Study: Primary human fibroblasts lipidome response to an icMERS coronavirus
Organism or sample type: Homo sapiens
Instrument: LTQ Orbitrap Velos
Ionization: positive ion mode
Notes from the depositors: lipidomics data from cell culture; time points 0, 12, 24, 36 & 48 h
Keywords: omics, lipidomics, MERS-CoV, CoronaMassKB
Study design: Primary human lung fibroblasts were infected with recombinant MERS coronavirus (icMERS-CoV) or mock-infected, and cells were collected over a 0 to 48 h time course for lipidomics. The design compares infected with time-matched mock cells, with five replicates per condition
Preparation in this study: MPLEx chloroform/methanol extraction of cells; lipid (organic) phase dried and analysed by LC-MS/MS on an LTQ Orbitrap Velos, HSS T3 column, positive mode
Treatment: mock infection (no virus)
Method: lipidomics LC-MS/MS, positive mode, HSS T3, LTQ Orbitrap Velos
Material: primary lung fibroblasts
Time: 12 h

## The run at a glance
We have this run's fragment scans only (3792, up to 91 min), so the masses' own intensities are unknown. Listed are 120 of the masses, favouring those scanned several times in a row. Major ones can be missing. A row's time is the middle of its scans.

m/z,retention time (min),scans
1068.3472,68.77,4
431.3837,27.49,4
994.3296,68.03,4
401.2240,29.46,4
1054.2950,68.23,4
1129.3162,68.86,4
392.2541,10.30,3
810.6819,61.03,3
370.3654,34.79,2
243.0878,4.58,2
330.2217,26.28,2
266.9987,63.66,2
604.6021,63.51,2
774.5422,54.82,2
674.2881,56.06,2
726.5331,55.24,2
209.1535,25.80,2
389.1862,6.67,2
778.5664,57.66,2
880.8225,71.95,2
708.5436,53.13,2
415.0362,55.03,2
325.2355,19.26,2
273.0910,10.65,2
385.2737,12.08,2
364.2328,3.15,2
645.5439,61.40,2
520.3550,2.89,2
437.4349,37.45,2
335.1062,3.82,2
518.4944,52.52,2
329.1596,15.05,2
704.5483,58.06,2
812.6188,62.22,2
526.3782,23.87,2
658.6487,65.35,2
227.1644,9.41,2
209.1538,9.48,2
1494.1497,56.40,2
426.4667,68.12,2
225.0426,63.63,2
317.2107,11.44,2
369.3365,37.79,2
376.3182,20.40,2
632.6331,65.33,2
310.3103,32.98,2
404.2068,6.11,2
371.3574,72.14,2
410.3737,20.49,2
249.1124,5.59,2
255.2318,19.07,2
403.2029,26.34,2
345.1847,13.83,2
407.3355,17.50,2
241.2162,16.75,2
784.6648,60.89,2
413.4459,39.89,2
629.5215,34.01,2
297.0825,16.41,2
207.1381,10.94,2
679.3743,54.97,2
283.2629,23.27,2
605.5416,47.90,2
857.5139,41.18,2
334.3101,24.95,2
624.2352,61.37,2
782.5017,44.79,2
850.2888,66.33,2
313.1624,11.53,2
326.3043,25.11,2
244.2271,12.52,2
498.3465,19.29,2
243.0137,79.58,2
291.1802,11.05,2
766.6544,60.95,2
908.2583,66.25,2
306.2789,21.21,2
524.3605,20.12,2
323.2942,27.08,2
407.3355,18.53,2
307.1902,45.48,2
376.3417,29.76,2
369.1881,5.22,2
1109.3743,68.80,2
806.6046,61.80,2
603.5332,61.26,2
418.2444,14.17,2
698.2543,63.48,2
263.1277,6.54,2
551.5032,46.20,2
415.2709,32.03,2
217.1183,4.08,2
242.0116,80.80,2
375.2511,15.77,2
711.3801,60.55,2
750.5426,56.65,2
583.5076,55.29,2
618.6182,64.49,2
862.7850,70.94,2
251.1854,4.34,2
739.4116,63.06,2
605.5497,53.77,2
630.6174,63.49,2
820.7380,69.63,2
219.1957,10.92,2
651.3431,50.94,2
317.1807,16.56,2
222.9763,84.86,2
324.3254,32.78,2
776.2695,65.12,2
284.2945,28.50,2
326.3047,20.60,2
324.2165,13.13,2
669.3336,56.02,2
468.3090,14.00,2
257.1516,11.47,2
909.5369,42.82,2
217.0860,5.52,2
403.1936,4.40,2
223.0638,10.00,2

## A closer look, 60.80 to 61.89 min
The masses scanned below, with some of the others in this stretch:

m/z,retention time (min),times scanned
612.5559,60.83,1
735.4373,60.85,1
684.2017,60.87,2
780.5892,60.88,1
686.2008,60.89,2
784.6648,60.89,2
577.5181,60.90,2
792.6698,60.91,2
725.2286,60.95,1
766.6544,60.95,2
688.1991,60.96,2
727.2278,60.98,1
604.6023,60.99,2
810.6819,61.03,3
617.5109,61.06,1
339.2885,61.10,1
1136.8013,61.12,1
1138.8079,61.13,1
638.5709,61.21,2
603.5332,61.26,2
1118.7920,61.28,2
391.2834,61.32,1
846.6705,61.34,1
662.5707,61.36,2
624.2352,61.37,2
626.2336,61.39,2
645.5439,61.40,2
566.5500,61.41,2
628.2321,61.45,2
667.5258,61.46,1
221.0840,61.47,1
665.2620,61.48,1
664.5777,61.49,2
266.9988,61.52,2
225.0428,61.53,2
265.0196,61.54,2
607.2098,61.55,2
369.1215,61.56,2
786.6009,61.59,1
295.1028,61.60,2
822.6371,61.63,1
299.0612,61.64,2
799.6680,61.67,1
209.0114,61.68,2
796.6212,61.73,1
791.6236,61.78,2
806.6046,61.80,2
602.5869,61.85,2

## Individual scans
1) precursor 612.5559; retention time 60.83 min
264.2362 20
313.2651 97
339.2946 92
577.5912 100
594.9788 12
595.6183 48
Best ion formula, uncertain: C37H74NO5+. Some main peaks are unassigned, so the spectrum may be mixed.

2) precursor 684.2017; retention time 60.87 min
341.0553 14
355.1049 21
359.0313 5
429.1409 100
Reads as siloxane background ion. A better scan would help confirm this. Confidence 0.93.

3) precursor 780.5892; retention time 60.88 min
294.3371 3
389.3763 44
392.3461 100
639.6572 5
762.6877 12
Best ion formula, uncertain: C45H83NO7P+.

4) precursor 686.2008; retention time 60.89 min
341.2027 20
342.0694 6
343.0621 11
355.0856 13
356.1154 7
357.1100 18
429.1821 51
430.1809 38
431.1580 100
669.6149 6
Reads as siloxane background ion. A better scan would help confirm this. Confidence 0.93.

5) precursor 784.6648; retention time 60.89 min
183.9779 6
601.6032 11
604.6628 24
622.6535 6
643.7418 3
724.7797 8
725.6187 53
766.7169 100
Composition C46H90NO8+; not identified further. A better scan would help confirm this. Some main peaks are unassigned, so the spectrum may be mixed.

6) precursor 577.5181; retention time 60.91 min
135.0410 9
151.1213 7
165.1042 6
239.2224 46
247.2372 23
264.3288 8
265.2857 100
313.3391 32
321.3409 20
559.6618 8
Composition C37H69O4+; not identified further. A better scan would help confirm this. Some main peaks are unassigned, so the spectrum may be mixed.

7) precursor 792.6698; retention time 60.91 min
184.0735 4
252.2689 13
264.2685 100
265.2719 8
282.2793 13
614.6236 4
Likely the lipid HexCer 42:2;O2 (C48H91NO8, [M+H-H2O]+). Confidence 0.82.
Peak formulas, by exact mass:
m/z 252.2689 C17H34N+
m/z 264.2685 C18H34N+
m/z 282.2793 C18H36NO+
m/z 614.6236 C42H80NO+

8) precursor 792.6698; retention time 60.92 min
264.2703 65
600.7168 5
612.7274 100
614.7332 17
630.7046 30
Best ion formula, uncertain: C48H90NO7+. Some main peaks are unassigned, so the spectrum may be mixed.

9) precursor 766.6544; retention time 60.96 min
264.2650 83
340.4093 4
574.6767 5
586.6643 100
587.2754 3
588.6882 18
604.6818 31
Composition C46H88NO7+; not identified further. A better scan would help confirm this. Some main peaks are unassigned, so the spectrum may be mixed.

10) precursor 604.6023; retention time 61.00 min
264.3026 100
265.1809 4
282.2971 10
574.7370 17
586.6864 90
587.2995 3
Composition C40H78NO2+; not identified further. A better scan would help confirm this. Some main peaks are unassigned, so the spectrum may be mixed.

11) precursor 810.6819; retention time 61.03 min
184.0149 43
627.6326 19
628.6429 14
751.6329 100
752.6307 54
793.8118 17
Likely the lipid HexCer 42:2;O2 (C48H91NO8, [M+H]+). A better scan would help confirm this. Confidence 0.78.
Peak formulas, by exact mass:
m/z 627.6326 C43H81NO+•
m/z 751.6329 C45H85NO7+•

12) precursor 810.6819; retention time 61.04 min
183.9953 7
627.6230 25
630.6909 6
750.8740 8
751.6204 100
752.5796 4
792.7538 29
Best ion formula, uncertain: C48H92NO8+. A better scan would help confirm this. Some main peaks are unassigned, so the spectrum may be mixed.

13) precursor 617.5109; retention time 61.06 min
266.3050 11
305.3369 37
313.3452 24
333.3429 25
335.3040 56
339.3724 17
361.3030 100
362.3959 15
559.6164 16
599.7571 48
Best ion formula, uncertain: C37H70NaO5+. Another ion of the same compound would help confirm this.

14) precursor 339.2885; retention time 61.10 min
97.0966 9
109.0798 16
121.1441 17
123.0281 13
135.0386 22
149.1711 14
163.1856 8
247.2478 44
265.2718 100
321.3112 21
Best ion formula, uncertain: C21H39O3+. A better scan would help confirm this. Some main peaks are unassigned, so the spectrum may be mixed.

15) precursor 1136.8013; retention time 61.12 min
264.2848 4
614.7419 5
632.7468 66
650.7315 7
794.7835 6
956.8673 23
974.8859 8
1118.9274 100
Best ion formula, uncertain: C60H114NO18+. Another ion of the same compound would help confirm this. Some main peaks are unassigned, so the spectrum may be mixed.

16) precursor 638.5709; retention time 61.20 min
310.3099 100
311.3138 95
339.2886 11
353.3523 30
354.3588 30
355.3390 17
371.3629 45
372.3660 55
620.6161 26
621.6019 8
Best ion formula, uncertain: C39H76NO5+.

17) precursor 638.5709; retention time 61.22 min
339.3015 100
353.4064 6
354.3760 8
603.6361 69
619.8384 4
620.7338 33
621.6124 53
Reads as inorganic or metal-containing ion. Confidence 0.80.

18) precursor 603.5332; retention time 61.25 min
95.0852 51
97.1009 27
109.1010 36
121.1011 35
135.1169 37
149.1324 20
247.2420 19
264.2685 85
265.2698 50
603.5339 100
Fragments with one fitting formula: 149.1324 C11H17+, 135.1169 C10H15+, 121.1011 C9H13+, 109.1010 C8H13+, 97.1009 C7H13+, 95.0852 C7H11+.

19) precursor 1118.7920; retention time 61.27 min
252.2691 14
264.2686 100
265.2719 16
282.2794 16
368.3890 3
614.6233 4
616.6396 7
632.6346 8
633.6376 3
[M+H-H2O]+ of C60H113NO18; a weak lead is CCCCCCCCCCCCCC=CC(O)C(COC1OC(CO)C(OC2OC(CO)C(OC3OC(CO)C(O)C(O)C3O)C(O)C2O)C(O)C1O)NC(=O)CCCCCCCCCCCCCCCCCCCCCCC or something close to it. Confidence 0.53. Likely class: Sphingolipids.
Ranked candidates for C60H113NO18 [M+H-H2O]+:
CCCCCCCCCCCCCC=CC(O)C(COC1OC(CO)C(OC2OC(CO)C(OC3OC(CO)C(O)C(O)C3O)C(O)C2O)C(O)C1O)NC(=O)CCCCCCCCCCCCCCCCCCCCCCC, p=0.25
CCCCCCCCCCCCCC=CC(O)C(COC1OC(CO)C(O)C(OC2OC(CO)C(O)C(O)C2O)C1OC1OC(CO)C(O)C(O)C1O)NC(=O)CCCCCCCCCCCCCCCCCCCCCCC, p=0.07
CCCCCCCCCCCCCC=CC(O)C(COC1OC(COC2OC(CO)C(OC3OC(CO)C(O)C(O)C3O)C(O)C2O)C(O)C(O)C1O)NC(=O)CCCCCCCCCCCCCCCCCCCCCCC, p=0.06
iGb3Cer d18:1/24:0, CCCCCCCCCCCCCC=CC(O)C(COC1OC(CO)C(OC2OC(CO)C(O)C(OC3OC(CO)C(O)C(O)C3O)C2O)C(O)C1O)NC(=O)CCCCCCCCCCCCCCCCCCCCCCC, p=0.06
none of these, p=0.56
Peak formulas, by exact mass:
m/z 252.2691 C17H34N+
m/z 264.2686 C18H34N+
m/z 282.2794 C18H36NO+
m/z 616.6396 C42H82NO+
m/z 632.6346 C42H82NO2+

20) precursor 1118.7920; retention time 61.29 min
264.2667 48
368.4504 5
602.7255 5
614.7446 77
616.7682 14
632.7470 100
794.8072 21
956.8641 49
Composition C60H112NO17+; not identified further. A better scan would help confirm this.

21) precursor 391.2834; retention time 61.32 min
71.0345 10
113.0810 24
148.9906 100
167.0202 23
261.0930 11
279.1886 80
Best ion formula, uncertain: C24H39O4+. A better scan would help confirm this. Some main peaks are unassigned, so the spectrum may be mixed.

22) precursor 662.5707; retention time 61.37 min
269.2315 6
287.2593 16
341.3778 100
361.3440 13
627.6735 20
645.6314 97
Composition C41H76NO5+; not identified further. A better scan would help confirm this.

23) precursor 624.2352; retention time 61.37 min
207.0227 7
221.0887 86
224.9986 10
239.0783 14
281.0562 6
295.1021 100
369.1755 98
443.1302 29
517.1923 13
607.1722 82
Reads as siloxane background ion. A better scan would help confirm this. Confidence 0.93.

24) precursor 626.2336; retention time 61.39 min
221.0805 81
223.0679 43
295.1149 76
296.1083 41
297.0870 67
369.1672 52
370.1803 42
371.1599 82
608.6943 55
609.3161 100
Reads as siloxane background ion. A better scan would help confirm this. Confidence 0.93.

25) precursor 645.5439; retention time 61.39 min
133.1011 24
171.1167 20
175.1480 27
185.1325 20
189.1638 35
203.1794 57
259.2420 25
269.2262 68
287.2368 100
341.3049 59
Ion C41H73O5+, likely [M+H]+ of C41H72O5; structure open. Confidence 1.00. Likely class: Glycerolipids.
Peak formulas, by exact mass:
m/z 133.1011 C10H13+
m/z 171.1167 C13H15+
m/z 175.1480 C13H19+
m/z 185.1325 C14H17+
m/z 189.1638 C14H21+
m/z 203.1794 C15H23+
m/z 259.2420 C19H31+
m/z 269.2262 C20H29+
m/z 287.2368 C20H31O+
m/z 341.3049 C21H41O3+

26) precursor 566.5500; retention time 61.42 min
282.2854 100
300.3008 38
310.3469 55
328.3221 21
Best ion formula, uncertain: C36H72NO3+.

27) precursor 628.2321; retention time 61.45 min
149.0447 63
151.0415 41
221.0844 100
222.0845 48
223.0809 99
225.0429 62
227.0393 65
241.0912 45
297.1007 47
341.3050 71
Unknown.

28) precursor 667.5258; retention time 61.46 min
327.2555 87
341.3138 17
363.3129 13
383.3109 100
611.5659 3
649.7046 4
Elutes with scan 25, and together they fit one molecule, C41H72O5, as [M+H]+ there and [M+Na]+ here. That would make the ion C41H72NaO5+.

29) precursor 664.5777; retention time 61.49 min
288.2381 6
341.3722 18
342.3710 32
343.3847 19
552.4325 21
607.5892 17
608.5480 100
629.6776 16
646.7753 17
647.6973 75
Best ion formula, uncertain: C41H76NO5+. What was isolated is the M+2 isotope of that ion.

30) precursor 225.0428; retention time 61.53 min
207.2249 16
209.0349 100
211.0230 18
Reads as siloxane background ion. A better scan would help confirm this. Confidence 0.93.

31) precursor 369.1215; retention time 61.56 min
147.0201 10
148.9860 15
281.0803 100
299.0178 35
Reads as siloxane background ion. A better scan would help confirm this. Confidence 0.93.

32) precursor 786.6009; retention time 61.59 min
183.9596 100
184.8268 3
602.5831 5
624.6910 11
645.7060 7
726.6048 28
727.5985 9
Best ion formula, uncertain: C44H85NO8P+. Some main peaks are unassigned, so the spectrum may be mixed.

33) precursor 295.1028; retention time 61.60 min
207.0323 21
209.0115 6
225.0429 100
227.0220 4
Reads as siloxane background ion. Confidence 0.95.

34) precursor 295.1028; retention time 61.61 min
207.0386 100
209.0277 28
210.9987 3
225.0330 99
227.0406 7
Reads as siloxane background ion. A better scan would help confirm this. Confidence 0.93.

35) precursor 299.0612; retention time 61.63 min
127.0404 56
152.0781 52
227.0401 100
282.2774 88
Best ion formula, uncertain: C13H16ClN2O2S+.

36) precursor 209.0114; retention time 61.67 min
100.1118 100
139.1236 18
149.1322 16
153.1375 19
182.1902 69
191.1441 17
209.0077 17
Unassigned.

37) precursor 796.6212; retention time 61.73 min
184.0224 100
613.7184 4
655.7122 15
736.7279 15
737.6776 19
Best ion formula, uncertain: C46H87NO7P+.

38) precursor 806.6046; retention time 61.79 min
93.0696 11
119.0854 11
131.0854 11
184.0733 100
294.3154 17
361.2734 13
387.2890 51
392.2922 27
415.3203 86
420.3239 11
Best ion formula, uncertain: C47H85NO7P+. Confidence 0.69.
Peak formulas, by exact mass:
m/z 93.0696 C7H9+
m/z 119.0854 C9H11+
m/z 131.0854 C10H11+
m/z 184.0733 C5H15NO4P+
m/z 294.3154 C20H40N+
m/z 361.2734 C23H37O3+
m/z 387.2890 C25H39O3+
m/z 392.2922 C20H43NO4P+
m/z 415.3203 C27H43O3+
m/z 420.3239 C22H47NO4P+

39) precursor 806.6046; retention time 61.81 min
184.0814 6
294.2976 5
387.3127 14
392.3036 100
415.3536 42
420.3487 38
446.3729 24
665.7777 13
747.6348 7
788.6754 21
A weak lead: PE 42:4, C47H86NO8P, [M+H-H2O]+.

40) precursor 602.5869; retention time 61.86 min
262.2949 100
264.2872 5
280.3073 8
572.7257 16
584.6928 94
Composition C40H76NO2+; not identified further. A better scan would help confirm this. Some main peaks are unassigned, so the spectrum may be mixed.

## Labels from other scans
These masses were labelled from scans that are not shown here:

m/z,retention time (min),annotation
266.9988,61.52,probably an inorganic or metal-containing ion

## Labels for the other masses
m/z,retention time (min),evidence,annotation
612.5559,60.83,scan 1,tentatively C37H74NO5+ (the spectrum may be mixed)
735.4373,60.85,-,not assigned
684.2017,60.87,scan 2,probably a siloxane background ion
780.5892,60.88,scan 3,tentatively C45H83NO7P+
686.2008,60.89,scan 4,probably a siloxane background ion
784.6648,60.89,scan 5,probably C46H90NO8+ (the spectrum may be mixed)
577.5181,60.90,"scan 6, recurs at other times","probably C37H69O4+ (the spectrum may be mixed) (perhaps background, or a peak's tail)"
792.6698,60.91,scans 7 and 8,"likely HexCer 42:2;O2, C48H91NO8 [M+H-H2O]+"
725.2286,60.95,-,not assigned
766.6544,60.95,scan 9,probably C46H88NO7+ (the spectrum may be mixed)
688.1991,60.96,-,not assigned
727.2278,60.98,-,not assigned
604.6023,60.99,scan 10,probably C40H78NO2+ (the spectrum may be mixed)
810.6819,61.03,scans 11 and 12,"likely HexCer 42:2;O2, C48H91NO8 [M+H]+"
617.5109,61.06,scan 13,tentatively C37H70NaO5+
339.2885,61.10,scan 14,tentatively C21H39O3+ (the spectrum may be mixed)
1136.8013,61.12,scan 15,tentatively C60H114NO18+ (the spectrum may be mixed)
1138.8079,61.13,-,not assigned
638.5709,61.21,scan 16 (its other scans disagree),tentatively C39H76NO5+
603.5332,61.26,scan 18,not assigned
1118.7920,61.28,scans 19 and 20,"tentatively CCCCCCCCCCCCCC=CC(O)C(COC1OC(CO)C(OC2OC(CO)C(OC3OC(CO)C(O)C(O)C3O)C(O)C2O)C(O)C1O)NC(=O)CCCCCCCCCCCCCCCCCCCCCCC or an isomer, C60H113NO18 [M+H-H2O]+"
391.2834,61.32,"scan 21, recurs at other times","tentatively C24H39O4+ (the spectrum may be mixed) (perhaps background, or a peak's tail)"
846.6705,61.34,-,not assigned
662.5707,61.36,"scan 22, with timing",probably [M+NH4]+ of the molecule that gives 645.5439 (C41H72O5)
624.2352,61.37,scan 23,probably a siloxane background ion
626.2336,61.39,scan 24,probably a siloxane background ion
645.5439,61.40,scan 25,probably C41H72O5 [M+H]+
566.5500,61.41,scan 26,tentatively C36H72NO3+
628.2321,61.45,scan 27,not assigned
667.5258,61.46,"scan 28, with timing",probably [M+Na]+ of the molecule that gives 645.5439 (C41H72O5)
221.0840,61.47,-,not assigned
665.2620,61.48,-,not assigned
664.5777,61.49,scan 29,perhaps an isotope peak of C41H76NO5+
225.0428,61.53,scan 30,probably a siloxane background ion
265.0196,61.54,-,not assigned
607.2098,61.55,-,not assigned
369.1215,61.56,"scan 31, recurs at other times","probably a siloxane background ion (perhaps background, or a peak's tail)"
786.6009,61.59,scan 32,tentatively C44H85NO8P+ (the spectrum may be mixed)
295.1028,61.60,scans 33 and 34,probably a siloxane background ion
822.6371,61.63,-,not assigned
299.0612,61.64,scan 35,tentatively C13H16ClN2O2S+
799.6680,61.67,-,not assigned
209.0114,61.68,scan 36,not assigned
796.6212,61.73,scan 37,tentatively C46H87NO7P+
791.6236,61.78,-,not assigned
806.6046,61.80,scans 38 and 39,"tentatively PE 42:4, C47H86NO8P [M+H-H2O]+"
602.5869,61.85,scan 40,probably C40H76NO2+ (the spectrum may be mixed)

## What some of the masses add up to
- At 61.40 min, 3 masses probably come from one molecule, C41H72O5: 645.5439 [M+H]+, 667.5258 [M+Na]+ and 662.5707 [M+NH4]+.